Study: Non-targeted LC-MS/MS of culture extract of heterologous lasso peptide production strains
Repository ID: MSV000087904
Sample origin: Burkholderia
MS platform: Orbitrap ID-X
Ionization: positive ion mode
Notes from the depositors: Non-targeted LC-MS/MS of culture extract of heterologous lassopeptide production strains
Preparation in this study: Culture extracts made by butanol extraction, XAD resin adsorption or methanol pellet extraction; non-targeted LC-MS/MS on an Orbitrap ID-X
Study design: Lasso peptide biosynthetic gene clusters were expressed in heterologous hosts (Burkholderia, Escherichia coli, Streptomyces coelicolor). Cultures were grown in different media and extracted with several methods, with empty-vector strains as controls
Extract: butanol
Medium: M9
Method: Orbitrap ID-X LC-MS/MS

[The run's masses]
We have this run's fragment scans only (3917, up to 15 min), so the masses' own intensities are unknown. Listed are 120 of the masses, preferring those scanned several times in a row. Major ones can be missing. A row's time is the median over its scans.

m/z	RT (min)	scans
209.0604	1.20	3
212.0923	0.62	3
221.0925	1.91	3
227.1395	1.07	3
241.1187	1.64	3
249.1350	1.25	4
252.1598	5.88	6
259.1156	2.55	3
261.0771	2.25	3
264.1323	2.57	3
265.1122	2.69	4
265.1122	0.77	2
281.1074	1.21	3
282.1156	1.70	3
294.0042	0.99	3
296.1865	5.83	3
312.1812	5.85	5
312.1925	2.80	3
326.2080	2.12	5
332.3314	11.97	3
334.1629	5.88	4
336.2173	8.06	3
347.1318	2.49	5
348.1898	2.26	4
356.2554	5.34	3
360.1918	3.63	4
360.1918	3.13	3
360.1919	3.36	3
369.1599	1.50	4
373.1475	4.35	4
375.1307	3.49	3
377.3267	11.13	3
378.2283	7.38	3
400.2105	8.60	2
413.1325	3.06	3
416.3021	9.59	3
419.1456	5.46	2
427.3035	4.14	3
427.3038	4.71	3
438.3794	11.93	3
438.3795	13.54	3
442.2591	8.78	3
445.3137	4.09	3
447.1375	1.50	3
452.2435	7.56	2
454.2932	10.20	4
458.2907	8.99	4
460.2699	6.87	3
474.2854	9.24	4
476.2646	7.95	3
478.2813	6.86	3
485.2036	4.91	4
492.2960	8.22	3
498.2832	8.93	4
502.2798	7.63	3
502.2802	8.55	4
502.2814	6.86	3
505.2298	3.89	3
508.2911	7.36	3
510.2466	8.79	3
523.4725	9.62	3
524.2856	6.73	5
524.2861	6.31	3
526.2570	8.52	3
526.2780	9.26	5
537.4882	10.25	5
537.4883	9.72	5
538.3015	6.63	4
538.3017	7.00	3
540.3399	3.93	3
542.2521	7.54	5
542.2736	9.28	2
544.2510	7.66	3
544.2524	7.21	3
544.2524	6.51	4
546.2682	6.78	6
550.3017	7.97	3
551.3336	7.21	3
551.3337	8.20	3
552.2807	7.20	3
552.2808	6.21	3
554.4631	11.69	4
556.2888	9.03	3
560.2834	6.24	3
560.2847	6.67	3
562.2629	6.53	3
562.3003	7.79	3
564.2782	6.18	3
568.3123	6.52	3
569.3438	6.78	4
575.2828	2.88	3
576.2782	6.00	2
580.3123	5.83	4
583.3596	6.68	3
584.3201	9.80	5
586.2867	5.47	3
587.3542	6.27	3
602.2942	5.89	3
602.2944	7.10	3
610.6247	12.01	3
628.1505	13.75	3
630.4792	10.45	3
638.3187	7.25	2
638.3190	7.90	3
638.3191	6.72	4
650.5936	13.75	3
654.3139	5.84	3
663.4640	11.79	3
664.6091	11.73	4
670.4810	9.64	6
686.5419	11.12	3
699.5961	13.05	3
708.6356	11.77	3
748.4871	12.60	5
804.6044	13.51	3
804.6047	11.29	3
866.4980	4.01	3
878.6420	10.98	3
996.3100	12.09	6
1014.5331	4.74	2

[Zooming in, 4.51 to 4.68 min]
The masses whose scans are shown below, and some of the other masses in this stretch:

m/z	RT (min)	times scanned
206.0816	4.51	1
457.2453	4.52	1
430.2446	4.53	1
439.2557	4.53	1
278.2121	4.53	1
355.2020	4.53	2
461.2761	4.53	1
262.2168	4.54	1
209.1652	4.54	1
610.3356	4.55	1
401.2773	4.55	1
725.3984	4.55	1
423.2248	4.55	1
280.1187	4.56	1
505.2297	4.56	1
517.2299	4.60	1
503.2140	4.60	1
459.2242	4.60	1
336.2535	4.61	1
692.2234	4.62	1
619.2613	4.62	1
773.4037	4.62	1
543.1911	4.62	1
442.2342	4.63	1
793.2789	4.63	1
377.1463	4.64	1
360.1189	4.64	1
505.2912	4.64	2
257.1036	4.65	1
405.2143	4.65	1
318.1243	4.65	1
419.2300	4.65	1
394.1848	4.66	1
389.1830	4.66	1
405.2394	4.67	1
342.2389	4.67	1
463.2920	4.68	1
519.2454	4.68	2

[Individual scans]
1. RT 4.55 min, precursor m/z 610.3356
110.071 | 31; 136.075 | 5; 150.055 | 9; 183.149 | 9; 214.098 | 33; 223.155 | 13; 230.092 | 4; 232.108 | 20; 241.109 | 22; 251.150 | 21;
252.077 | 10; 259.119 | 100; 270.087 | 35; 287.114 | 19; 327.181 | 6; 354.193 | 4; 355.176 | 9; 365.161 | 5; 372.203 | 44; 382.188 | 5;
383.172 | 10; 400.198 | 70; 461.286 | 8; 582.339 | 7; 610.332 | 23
Fragments: 400.198 C20H26N5O4+, 372.203 C19H26N5O3+, 270.087 C14H12N3O3+, 259.119 C13H15N4O2+, 214.098 C12H12N3O+, 110.071 C5H8N3+. Likely formula C31H43N7O6 ([M+H]+, ion C31H44N7O6+). Estimated probability 0.86.

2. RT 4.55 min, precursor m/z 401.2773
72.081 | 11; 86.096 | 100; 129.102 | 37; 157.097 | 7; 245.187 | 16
Likely formula C19H36N4O5 ([M+H]+, ion C19H37N4O5+). Estimated probability 0.96.
Possible structures for C19H36N4O5 [M+H]+ (probability): CC(C)CC(NC(=O)C(CC(C)C)NC(=O)C(NC(=O)CN)C(C)C)C(=O)O (in silico) (9%); CCC(C)C(NC(=O)C(NC(=O)CN)C(C)C)C(=O)NC(CC(C)C)C(=O)O (in silico) (3%); other (88%)

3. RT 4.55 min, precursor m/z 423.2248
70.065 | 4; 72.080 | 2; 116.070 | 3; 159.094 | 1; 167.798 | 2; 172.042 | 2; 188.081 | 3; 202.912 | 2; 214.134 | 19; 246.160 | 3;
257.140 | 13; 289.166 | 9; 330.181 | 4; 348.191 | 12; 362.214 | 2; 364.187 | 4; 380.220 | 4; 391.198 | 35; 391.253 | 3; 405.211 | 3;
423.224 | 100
Precursor loses CH4O to 391.198, C2H5NO2 to 348.191. Small ions: 116.070 C5H10NO2+, 72.080 C4H10N+, 70.065 C4H8N+. Tentative formulas, best first: C20H31N4O6+ 0.41.

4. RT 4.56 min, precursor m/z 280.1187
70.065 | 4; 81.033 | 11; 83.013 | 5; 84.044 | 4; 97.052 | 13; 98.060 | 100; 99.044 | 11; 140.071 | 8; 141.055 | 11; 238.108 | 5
Tentative composition C14H18NO5+. Estimated probability 0.63.

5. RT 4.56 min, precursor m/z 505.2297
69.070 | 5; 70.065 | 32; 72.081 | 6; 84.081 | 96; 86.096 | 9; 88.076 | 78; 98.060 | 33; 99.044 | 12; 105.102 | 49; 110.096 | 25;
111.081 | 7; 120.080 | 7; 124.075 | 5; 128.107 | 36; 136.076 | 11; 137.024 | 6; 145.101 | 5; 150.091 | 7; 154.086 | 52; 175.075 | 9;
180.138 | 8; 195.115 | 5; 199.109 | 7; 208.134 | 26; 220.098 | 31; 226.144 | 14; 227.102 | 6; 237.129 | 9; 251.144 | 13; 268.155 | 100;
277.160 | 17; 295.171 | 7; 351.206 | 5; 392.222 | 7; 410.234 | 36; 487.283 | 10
Tentative composition C24H33N4O8+. The call may need more than this one scan. Estimated probability 0.59.

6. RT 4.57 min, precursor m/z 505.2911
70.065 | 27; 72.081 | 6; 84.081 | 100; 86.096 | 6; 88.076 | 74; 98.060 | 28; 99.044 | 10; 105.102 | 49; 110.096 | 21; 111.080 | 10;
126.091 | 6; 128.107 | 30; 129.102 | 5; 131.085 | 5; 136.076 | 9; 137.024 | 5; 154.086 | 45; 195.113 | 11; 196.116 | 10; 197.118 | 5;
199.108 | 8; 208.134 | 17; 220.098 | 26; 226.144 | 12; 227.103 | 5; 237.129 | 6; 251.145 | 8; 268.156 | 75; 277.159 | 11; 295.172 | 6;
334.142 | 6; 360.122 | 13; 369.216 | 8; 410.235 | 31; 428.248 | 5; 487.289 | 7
Small ions: 154.086 C8H12NO2+, 128.107 C7H14NO+, 105.102 C4H13N2O+, 88.076 C4H10NO+, 84.081 C5H10N+. Possible markers: 84.081 (lysine or pipecolate immonium).

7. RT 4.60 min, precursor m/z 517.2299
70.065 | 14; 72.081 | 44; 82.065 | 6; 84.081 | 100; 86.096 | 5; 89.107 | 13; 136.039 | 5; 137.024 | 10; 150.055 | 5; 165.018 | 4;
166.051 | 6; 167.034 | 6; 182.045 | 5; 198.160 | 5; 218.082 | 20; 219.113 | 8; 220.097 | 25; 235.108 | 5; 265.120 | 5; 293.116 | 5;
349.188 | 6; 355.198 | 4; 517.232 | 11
Small ions: 89.107 C4H13N2+, 84.081 C5H10N+, 82.065 C5H8N+, 72.081 C4H10N+, 70.065 C4H8N+. Possible markers: 84.081 (lysine or pipecolate immonium). Tentative formulas, best first: C25H33N4O8+ 0.08.

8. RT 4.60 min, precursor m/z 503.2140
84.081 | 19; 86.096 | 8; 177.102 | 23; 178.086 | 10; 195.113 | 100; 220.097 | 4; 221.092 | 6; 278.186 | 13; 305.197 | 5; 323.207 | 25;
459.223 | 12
Precursor loses CO2 to 459.223. Small ions: 86.096 C5H12N+, 84.081 C5H10N+. Possible markers: 84.081 (lysine or pipecolate immonium). Tentative formulas, best first: C24H31N4O8+ 0.25.

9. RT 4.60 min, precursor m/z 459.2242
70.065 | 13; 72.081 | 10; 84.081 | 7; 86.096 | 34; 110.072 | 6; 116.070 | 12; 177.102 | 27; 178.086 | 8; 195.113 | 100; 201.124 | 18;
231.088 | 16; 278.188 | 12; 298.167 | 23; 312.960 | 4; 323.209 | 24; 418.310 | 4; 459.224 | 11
Fragment formulas: 201.124 C9H17N2O3+, 195.113 C10H15N2O2+, 177.102 C10H13N2O+, 86.096 C5H12N+. Tentative composition C23H31N4O6+. Estimated probability 0.63.

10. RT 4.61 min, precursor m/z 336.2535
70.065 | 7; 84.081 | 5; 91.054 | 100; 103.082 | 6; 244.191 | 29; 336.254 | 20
Assigned product ions: 244.191 C13H26NO3+, 91.054 C7H7+. Composition C20H34NO3+; not identified further. Estimated probability 0.98.

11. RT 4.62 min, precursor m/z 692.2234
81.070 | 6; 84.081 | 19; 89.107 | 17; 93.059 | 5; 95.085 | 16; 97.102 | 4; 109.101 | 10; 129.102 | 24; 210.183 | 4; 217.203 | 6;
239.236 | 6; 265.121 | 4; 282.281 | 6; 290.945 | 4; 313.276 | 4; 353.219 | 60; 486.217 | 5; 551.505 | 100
Small ions: 129.102 C6H13N2O+, 109.101 C8H13+, 95.085 C7H11+, 89.107 C4H13N2+, 84.081 C5H10N+. Possible markers: 84.081 (lysine or pipecolate immonium).

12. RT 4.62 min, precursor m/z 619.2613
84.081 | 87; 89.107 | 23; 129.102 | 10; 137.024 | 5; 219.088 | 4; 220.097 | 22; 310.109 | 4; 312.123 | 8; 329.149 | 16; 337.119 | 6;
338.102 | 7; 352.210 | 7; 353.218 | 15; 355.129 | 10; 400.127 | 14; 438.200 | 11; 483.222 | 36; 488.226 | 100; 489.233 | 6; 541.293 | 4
Small ions: 129.102 C6H13N2O+, 89.107 C4H13N2+, 84.081 C5H10N+. Possible markers: 84.081 (lysine or pipecolate immonium).

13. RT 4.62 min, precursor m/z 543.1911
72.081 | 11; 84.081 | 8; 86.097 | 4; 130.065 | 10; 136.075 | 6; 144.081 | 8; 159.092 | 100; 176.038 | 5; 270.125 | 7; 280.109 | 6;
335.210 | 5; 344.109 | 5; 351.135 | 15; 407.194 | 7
Assigned product ions: 159.092 C10H11N2+, 130.065 C9H8N+, 72.081 C4H10N+. Likely formula C26H30N4O7S ([M+H]+, ion C26H31N4O7S+). Estimated probability 0.97.
Possible structures for C26H30N4O7S [M+H]+ (probability): CS(=O)CCC(NC=O)C(=O)NC(Cc1c[nH]c2ccccc12)C(=O)NC(Cc1ccc(O)cc1)C(=O)O (in silico) (16%); other (84%)

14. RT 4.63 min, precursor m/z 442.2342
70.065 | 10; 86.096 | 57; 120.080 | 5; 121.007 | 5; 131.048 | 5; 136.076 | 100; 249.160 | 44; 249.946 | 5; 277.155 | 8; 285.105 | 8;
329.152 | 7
Assigned product ions: 277.155 C15H21N2O3+, 249.160 C14H21N2O2+, 136.076 C8H10NO+, 120.080 C8H10N+, 86.096 C5H12N+, 70.065 C4H8N+. Likely formula C24H31N3O5 ([M+H]+, ion C24H32N3O5+). Estimated probability 0.98.
Possible structures for C24H31N3O5 [M+H]+ (probability): Tyr-Leu-Phe, CC(C)CC(NC(=O)C(N)Cc1ccc(O)cc1)C(=O)NC(Cc1ccccc1)C(=O)O (11%); other (89%)

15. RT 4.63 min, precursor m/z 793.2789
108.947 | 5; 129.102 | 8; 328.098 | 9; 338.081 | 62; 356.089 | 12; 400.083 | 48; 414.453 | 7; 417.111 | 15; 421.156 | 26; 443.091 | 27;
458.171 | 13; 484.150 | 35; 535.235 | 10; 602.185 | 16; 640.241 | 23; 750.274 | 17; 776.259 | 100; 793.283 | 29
Precursor loses HNCO to 750.274. Small ions: 129.102 C6H13N2O+.

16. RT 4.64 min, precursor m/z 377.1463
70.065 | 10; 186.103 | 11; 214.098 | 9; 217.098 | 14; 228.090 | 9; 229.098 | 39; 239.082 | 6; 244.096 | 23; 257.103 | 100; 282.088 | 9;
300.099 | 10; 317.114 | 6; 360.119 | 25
Precursor loses NH3 to 360.119. Peaks explained: 360.119 C17H18N3O6+, 257.103 C13H13N4O2+, 229.098 C13H13N2O2+. [M+H]+ of C17H20N4O6, probably Riboflavin, Cc1cc2nc3c(=O)[nH]c(=O)nc-3n(CC(O)C(O)C(O)CO)c2cc1C. Estimated probability 0.82. Likely class: Pteridines and derivatives.
Possible structures for C17H20N4O6 [M+H]+ (probability): Riboflavin, Cc1cc2nc3c(=O)[nH]c(=O)nc-3n(CC(O)C(O)C(O)CO)c2cc1C (82%); other (18%)

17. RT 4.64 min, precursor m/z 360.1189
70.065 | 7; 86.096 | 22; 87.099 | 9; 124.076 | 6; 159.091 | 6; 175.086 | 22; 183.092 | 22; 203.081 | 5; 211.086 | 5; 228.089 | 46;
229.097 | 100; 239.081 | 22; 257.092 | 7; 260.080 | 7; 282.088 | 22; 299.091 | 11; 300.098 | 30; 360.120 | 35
Appears at about the same time as scan 16, and together they fit one molecule, C17H20N4O6, as [M+H]+ there and [M+H-NH3]+ here. So this ion is probably C17H18N3O6+.

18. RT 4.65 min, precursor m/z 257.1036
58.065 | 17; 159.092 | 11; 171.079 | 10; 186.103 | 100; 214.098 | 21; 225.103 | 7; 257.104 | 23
Assigned ions: 214.098 C12H12N3O+, 186.103 C11H12N3+, 159.092 C10H11N2+, 58.065 C3H8N+. Composition C13H13N4O2+; not identified further. Estimated probability 1.00.

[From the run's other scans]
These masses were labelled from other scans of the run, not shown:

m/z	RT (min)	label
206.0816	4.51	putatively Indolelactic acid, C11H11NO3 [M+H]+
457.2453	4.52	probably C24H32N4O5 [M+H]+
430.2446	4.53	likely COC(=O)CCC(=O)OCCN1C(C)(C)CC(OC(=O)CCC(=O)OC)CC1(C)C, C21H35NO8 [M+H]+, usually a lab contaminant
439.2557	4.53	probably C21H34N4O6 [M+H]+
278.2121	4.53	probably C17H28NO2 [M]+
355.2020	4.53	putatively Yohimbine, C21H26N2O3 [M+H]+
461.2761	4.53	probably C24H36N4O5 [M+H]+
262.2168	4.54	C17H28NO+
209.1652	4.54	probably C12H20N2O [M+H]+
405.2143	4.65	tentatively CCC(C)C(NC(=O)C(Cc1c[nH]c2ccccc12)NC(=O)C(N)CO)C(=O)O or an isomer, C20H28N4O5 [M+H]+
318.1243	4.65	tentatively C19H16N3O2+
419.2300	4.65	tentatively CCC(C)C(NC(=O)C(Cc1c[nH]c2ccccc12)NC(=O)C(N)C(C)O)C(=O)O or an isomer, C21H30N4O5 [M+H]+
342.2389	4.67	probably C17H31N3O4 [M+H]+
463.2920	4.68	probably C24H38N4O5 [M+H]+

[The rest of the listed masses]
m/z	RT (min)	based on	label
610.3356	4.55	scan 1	probably C31H43N7O6 [M+H]+
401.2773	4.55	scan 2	probably C19H36N4O5 [M+H]+
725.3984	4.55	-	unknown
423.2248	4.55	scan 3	unknown
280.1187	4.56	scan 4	tentatively C14H18NO5+
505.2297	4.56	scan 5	tentatively C24H33N4O8+
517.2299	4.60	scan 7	unknown
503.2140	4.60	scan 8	unknown
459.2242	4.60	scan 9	tentatively C23H31N4O6+
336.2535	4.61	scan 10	C20H34NO3+
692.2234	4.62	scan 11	unknown
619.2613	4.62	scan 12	unknown
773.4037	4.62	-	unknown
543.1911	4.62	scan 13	probably C26H30N4O7S [M+H]+
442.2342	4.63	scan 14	probably C24H31N3O5 [M+H]+
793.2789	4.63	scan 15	unknown
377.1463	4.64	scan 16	likely Riboflavin, C17H20N4O6 [M+H]+
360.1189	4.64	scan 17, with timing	probably [M+H-NH3]+ of the molecule that gives 377.1463 (likely Riboflavin)
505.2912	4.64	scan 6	unknown
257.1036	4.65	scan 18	C13H13N4O2+
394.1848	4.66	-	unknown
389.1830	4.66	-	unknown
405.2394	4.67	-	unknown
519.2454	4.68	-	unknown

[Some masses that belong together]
- At 4.64 min, 2 masses probably come from one molecule, likely Riboflavin (C17H20N4O6): 377.1463 [M+H]+ and 360.1189 [M+H-NH3]+.